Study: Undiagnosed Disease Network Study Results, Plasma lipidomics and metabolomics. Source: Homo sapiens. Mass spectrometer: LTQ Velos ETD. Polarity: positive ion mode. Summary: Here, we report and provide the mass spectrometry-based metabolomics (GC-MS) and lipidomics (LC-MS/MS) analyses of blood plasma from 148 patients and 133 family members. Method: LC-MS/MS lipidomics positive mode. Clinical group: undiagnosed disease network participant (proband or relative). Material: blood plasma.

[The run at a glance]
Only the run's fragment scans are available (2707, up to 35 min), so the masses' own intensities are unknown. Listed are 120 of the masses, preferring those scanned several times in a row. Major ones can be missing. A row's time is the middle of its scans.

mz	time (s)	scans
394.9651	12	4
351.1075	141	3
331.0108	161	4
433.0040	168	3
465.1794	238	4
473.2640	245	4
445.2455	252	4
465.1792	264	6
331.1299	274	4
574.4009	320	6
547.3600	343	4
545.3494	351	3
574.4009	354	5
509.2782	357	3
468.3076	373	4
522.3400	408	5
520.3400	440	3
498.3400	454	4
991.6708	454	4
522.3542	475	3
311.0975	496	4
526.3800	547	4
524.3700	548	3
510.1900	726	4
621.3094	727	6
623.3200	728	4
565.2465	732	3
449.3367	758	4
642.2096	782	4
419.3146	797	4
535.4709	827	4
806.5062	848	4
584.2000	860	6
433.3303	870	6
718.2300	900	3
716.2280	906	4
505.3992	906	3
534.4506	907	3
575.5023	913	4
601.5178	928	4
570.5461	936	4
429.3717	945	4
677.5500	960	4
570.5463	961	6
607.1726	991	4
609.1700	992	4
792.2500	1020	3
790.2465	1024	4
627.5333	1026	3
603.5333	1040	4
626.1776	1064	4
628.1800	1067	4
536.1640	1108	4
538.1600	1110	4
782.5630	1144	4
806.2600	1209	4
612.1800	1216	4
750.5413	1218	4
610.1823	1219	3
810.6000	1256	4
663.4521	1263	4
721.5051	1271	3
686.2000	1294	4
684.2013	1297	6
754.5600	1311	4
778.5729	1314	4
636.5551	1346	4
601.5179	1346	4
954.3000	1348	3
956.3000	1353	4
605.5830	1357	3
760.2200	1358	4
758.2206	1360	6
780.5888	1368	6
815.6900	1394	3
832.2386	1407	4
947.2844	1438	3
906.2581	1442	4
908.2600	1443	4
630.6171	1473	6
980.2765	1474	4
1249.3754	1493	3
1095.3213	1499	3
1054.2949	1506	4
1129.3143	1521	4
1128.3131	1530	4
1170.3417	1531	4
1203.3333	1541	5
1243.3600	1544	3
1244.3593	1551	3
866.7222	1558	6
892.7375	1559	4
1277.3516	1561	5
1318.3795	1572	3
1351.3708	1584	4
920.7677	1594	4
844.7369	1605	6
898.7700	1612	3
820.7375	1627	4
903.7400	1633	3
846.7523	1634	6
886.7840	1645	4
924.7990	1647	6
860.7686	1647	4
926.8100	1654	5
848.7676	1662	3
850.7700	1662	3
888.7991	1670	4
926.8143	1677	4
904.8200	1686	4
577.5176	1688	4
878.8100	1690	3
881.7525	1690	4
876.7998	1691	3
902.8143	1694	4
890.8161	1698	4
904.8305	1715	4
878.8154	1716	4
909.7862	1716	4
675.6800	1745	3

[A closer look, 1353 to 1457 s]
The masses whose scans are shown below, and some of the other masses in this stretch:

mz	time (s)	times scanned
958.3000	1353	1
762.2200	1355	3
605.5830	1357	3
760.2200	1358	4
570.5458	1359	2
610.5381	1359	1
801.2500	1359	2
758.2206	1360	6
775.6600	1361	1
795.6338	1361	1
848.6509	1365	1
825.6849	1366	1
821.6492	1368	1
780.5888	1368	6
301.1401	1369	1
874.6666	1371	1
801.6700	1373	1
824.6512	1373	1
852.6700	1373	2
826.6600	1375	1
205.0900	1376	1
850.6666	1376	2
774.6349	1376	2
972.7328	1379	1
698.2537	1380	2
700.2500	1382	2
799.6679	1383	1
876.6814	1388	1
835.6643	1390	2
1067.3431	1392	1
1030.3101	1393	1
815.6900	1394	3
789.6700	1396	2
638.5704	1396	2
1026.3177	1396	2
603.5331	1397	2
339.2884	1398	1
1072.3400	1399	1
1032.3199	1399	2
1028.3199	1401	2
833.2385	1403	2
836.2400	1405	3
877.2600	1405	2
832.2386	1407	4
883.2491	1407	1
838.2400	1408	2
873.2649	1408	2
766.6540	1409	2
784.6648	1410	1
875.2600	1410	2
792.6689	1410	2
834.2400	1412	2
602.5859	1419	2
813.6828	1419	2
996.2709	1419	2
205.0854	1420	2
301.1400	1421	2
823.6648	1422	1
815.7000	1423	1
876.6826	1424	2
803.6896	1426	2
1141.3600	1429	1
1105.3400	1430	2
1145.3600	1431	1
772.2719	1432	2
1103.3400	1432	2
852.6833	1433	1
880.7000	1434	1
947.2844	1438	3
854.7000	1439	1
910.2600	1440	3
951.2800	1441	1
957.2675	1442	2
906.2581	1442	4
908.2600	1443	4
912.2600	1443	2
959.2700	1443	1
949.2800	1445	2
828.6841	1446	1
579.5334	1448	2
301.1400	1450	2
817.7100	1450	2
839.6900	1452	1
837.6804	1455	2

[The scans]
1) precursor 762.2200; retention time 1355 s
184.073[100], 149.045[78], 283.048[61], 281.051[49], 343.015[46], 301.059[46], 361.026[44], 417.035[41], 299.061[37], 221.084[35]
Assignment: Fragments with one fitting formula: 149.045 C5H9O5+.

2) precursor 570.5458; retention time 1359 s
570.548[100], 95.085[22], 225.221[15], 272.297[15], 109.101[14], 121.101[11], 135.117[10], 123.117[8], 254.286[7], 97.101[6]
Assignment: Ion formula probably C35H72NO4+. A better scan would help confirm this. Estimated probability 0.72.
Peak formulas, by exact mass: 570.548 = precursor; 225.221 = C15H29O+; 135.117 = C10H15+; 123.117 = C9H15+; 121.101 = C9H13+; 109.101 = C8H13+; 97.101 = C7H13+; 95.085 = C7H11+

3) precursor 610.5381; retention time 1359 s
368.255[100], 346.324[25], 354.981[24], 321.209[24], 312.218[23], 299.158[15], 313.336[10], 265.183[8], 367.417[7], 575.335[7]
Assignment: Ion formula probably C37H72NO5+. A better scan would help confirm this. Estimated probability 0.72.
Peak formulas, by exact mass: 368.255 = C21H36O5+•; 312.218 = C17H30NO4+

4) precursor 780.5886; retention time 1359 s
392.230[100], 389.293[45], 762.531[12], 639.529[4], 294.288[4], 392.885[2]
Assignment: Ion formula probably C45H83NO7P+. A better scan would help confirm this.

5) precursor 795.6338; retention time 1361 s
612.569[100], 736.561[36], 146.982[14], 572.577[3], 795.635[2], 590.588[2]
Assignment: Likely formula C44H89N2O6P ([M+Na]+, ion C44H89N2NaO6P+). Estimated probability 0.76. Class: Sphingolipids.
Peak formulas, by exact mass: 795.635 = precursor; 736.561 = C41H80NNaO6P+ loss of C3H9N; 146.982 = C2H5NaO4P+

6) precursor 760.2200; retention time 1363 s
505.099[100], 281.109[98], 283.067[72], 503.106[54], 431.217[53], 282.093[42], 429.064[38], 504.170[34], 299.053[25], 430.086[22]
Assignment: Likely siloxane background ion. A better scan would help confirm this. Estimated probability 0.92.

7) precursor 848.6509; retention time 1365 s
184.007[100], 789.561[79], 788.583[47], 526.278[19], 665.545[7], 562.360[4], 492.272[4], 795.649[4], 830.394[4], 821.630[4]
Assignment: Ion formula C50H91NO7P+; adduct and structure open. A better scan would help confirm this.

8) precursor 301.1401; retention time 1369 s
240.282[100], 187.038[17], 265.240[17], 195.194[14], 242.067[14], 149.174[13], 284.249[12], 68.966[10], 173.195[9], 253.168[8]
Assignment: Ion formula probably C16H22NaO4+. A better scan would help confirm this.

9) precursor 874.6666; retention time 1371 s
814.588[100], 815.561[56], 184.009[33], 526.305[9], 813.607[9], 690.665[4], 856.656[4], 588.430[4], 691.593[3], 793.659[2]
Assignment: Ion formula probably C52H93NO7P+. A better scan would help confirm this. Estimated probability 0.82.
Peak formulas, by exact mass: 856.656 = C52H91NO6P+ loss of H2O; 814.588 = C49H83O7P+•

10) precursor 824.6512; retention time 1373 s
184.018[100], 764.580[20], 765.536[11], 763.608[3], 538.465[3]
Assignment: Ion formula probably C48H91NO7P+. Much of the strong signal is not assigned to this ion.

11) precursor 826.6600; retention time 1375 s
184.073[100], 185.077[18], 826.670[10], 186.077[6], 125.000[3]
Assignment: Probably PC O-40:4, C48H90NO7P, as [M+H]+. What was isolated is the M+2 isotope of that ion. Estimated probability 0.71.

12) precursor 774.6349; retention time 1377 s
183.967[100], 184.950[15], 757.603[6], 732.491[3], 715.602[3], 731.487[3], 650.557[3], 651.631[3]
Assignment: Ion formula probably C44H89NO7P+. A better scan would help confirm this. Much of the strong signal is not assigned to this ion.

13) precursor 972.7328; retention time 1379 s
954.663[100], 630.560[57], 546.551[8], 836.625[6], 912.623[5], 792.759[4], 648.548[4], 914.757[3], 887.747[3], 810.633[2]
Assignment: Ion formula probably C54H102NO13+. A better scan would help confirm this. Much of the strong signal is not assigned to this ion.

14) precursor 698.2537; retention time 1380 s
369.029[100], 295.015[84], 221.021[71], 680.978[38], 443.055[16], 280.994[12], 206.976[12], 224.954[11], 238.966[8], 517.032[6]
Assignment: Likely siloxane background ion. A better scan would help confirm this. Estimated probability 0.93.

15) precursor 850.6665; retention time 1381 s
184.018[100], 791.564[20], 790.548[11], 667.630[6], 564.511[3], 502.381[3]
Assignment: Ion formula probably C50H93NO7P+. A better scan would help confirm this. Much of the strong signal is not assigned to this ion.

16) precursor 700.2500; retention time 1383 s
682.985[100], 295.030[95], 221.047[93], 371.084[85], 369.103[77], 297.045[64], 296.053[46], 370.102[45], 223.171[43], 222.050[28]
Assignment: Likely siloxane background ion. A better scan would help confirm this. Estimated probability 0.93.

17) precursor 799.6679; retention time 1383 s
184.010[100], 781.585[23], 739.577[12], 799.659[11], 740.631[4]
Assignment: Ion formula probably C46H92N2O6P+. A better scan would help confirm this.

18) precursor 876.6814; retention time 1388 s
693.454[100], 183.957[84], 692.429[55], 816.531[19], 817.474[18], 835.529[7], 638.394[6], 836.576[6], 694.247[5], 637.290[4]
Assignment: Ion formula probably C52H95NO7P+. A better scan would help confirm this. Much of the strong signal is not assigned to this ion.

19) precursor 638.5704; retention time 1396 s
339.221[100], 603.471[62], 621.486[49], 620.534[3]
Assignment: Ion formula C39H76NO5+; adduct and structure open. A better scan would help confirm this. Much of the strong signal is not assigned to this ion.

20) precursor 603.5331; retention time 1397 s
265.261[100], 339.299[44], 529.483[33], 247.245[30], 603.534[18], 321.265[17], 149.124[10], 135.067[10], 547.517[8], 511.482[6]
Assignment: Ion formula probably C39H71O4+. A better scan would help confirm this. Much of the strong signal is not assigned to this ion.

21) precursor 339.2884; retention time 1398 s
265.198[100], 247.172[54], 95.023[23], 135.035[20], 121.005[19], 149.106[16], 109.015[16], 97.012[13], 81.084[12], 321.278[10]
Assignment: Ion formula probably C21H39O3+. A better scan would help confirm this. Much of the strong signal is not assigned to this ion.

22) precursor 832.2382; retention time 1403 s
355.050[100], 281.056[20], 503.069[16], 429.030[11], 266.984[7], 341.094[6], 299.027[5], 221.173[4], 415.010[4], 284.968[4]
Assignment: Likely siloxane background ion. A better scan would help confirm this. Estimated probability 0.93.

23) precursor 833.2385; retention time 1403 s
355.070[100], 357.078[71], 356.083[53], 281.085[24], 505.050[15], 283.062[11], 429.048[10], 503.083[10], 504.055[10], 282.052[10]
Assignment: Likely siloxane background ion. A better scan would help confirm this. Estimated probability 0.93.

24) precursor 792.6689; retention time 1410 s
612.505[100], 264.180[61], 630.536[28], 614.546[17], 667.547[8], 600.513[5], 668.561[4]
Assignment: Ion formula C48H90NO7+; adduct and structure open. A better scan would help confirm this.

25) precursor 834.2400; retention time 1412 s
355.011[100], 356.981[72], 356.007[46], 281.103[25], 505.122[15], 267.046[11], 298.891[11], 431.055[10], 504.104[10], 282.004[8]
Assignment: Likely siloxane background ion. A better scan would help confirm this. Estimated probability 0.93.

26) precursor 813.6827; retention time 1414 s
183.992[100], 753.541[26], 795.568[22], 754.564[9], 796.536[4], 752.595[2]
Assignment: Likely formula C47H93N2O6P ([M+H]+, ion C47H94N2O6P+). Estimated probability 0.76.
Peak formulas, by exact mass: 183.992 = C7H5O4P+•

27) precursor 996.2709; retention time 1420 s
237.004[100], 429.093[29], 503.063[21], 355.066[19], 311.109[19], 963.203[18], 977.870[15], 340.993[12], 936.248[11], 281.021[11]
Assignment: Likely siloxane background ion. A better scan would help confirm this. Estimated probability 0.93.

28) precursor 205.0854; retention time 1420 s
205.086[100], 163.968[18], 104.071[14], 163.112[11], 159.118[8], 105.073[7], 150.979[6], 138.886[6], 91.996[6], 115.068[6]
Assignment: Ion formula probably C12H13O3+. A better scan would help confirm this.

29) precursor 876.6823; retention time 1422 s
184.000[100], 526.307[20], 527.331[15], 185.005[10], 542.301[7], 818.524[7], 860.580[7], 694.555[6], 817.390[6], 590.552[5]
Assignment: Probably PC O-44:6, C52H94NO7P, as [M+H]+. A better scan would help confirm this. Estimated probability 0.71.
Peak formulas, by exact mass: 694.555 = C41H77NO5P+; 590.552 = C38H72NO3+; 184.000 = C3H7NO6P+

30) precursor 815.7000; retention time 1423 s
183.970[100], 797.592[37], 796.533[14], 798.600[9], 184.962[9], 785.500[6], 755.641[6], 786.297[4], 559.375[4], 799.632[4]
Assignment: Ion formula probably C47H96N2O6P+. A better scan would help confirm this. Much of the strong signal is not assigned to this ion.

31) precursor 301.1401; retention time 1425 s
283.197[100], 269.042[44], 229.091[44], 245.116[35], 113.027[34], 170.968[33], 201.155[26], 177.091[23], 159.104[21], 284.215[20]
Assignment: Ion formula probably C16H22NaO4+.

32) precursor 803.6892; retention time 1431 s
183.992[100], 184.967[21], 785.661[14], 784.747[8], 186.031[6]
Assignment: Ion formula probably C46H94N2O6P+. What was isolated is the M+2 isotope of that ion. Estimated probability 0.65.

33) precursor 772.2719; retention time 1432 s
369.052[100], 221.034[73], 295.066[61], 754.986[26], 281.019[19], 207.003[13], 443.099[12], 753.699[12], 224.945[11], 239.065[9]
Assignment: Likely siloxane background ion. A better scan would help confirm this. Estimated probability 0.93.

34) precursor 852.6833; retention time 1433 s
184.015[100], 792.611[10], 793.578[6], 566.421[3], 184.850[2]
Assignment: Probably PC O-42:4, C50H94NO7P, as [M+H]+. A better scan would help confirm this. Estimated probability 0.75.
Peak formulas, by exact mass: 184.015 = C7H7NO3P+

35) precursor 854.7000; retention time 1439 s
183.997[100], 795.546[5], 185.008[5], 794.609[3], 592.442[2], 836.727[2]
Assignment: Ion formula probably C50H97NO7P+. A better scan would help confirm this. Much of the strong signal is not assigned to this ion.

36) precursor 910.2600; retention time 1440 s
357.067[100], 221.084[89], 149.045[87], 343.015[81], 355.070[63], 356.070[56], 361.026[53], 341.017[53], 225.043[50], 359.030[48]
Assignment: Fragments with one fitting formula: 149.045 C5H9O5+.

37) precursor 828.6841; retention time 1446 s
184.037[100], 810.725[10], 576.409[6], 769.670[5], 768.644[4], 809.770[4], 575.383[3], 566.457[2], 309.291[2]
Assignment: Likely formula C48H94NO7P ([M+H]+, ion C48H95NO7P+). A better scan would help confirm this. Estimated probability 0.88.
Peak formulas, by exact mass: 184.037 = C4H11NO5P+

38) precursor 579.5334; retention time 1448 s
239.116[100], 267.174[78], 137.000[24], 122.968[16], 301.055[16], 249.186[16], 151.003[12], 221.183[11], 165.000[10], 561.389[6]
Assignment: Ion formula C37H71O4+; adduct and structure open. A better scan would help confirm this. Much of the strong signal is not assigned to this ion.

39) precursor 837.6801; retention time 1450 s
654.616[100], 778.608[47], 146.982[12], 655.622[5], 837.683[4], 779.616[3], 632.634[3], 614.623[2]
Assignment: Probably SM 42:1;O2, C47H95N2O6P, as [M+Na]+. Estimated probability 0.83.
Peak formulas, by exact mass: 837.683 = precursor; 778.608 = C44H86NNaO6P+ loss of C3H9N; 146.982 = C2H5NaO4P+

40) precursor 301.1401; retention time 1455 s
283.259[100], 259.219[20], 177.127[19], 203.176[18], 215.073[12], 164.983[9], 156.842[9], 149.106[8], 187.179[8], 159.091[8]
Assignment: Ion formula C16H22NaO4+; adduct and structure open. This ion alone may not settle the call.

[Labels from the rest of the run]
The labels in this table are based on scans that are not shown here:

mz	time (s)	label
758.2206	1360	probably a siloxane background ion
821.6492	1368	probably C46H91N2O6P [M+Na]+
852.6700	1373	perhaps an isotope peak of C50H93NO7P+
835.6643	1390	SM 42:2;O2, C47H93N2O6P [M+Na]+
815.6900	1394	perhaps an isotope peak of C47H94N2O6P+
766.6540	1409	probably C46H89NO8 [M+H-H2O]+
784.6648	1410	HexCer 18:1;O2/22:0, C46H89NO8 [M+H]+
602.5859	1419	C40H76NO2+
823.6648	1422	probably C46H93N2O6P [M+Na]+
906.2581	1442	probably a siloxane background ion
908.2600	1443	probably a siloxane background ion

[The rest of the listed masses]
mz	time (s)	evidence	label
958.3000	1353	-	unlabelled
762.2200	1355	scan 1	unlabelled
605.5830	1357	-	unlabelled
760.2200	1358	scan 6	probably a siloxane background ion
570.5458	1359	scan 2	tentatively C35H72NO4+
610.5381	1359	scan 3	tentatively C37H72NO5+
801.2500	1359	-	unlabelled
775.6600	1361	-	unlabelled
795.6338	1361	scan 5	probably C44H89N2O6P [M+Na]+
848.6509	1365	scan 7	probably C50H91NO7P+
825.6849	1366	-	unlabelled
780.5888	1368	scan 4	tentatively C45H83NO7P+
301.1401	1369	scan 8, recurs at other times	tentatively C16H22NaO4+ (perhaps background, or a peak's tail)
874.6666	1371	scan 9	tentatively C52H93NO7P+
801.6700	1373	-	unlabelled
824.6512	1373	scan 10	tentatively C48H91NO7P+ (the spectrum may be mixed)
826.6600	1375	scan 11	perhaps an isotope peak of C48H91NO7P+
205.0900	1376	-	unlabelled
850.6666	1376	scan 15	tentatively C50H93NO7P+ (the spectrum may be mixed)
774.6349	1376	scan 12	tentatively C44H89NO7P+ (the spectrum may be mixed)
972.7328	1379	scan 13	tentatively C54H102NO13+ (the spectrum may be mixed)
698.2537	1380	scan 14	probably a siloxane background ion
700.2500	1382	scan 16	probably a siloxane background ion
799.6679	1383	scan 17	tentatively C46H92N2O6P+
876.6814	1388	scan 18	tentatively C52H95NO7P+ (the spectrum may be mixed)
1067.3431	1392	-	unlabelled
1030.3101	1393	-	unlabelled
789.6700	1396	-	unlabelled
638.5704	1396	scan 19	probably C39H76NO5+ (the spectrum may be mixed)
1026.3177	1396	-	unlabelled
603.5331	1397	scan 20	tentatively C39H71O4+ (the spectrum may be mixed)
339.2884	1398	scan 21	tentatively C21H39O3+ (the spectrum may be mixed)
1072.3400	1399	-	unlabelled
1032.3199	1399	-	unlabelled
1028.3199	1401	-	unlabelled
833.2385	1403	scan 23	probably a siloxane background ion
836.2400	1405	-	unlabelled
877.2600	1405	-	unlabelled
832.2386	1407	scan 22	probably a siloxane background ion
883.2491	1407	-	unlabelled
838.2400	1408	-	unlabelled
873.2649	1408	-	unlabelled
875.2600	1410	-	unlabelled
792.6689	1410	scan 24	probably C48H90NO7+
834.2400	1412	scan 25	probably a siloxane background ion
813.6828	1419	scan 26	probably C47H93N2O6P [M+H]+
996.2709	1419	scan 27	probably a siloxane background ion
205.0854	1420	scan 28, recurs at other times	tentatively C12H13O3+ (perhaps background, or a peak's tail)
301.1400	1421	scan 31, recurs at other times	tentatively C16H22NaO4+ (perhaps background, or a peak's tail)
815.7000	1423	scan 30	tentatively C47H96N2O6P+ (the spectrum may be mixed)
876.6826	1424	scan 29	likely PC O-44:6, C52H94NO7P [M+H]+
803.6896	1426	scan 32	perhaps an isotope peak of C46H94N2O6P+
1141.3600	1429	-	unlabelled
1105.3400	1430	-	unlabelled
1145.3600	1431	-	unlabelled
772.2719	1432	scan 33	probably a siloxane background ion
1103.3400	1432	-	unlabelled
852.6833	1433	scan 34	likely PC O-42:4, C50H94NO7P [M+H]+
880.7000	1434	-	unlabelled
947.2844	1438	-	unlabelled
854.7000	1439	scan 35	tentatively C50H97NO7P+ (the spectrum may be mixed)
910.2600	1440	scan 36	unlabelled
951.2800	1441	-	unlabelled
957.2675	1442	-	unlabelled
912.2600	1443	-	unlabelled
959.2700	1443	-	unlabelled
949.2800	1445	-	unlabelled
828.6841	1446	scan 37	probably C48H94NO7P [M+H]+
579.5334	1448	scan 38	probably C37H71O4+ (the spectrum may be mixed)
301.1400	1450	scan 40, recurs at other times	probably C16H22NaO4+ (perhaps background, or a peak's tail)
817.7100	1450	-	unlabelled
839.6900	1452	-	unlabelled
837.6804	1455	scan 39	likely SM 42:1;O2, C47H95N2O6P [M+Na]+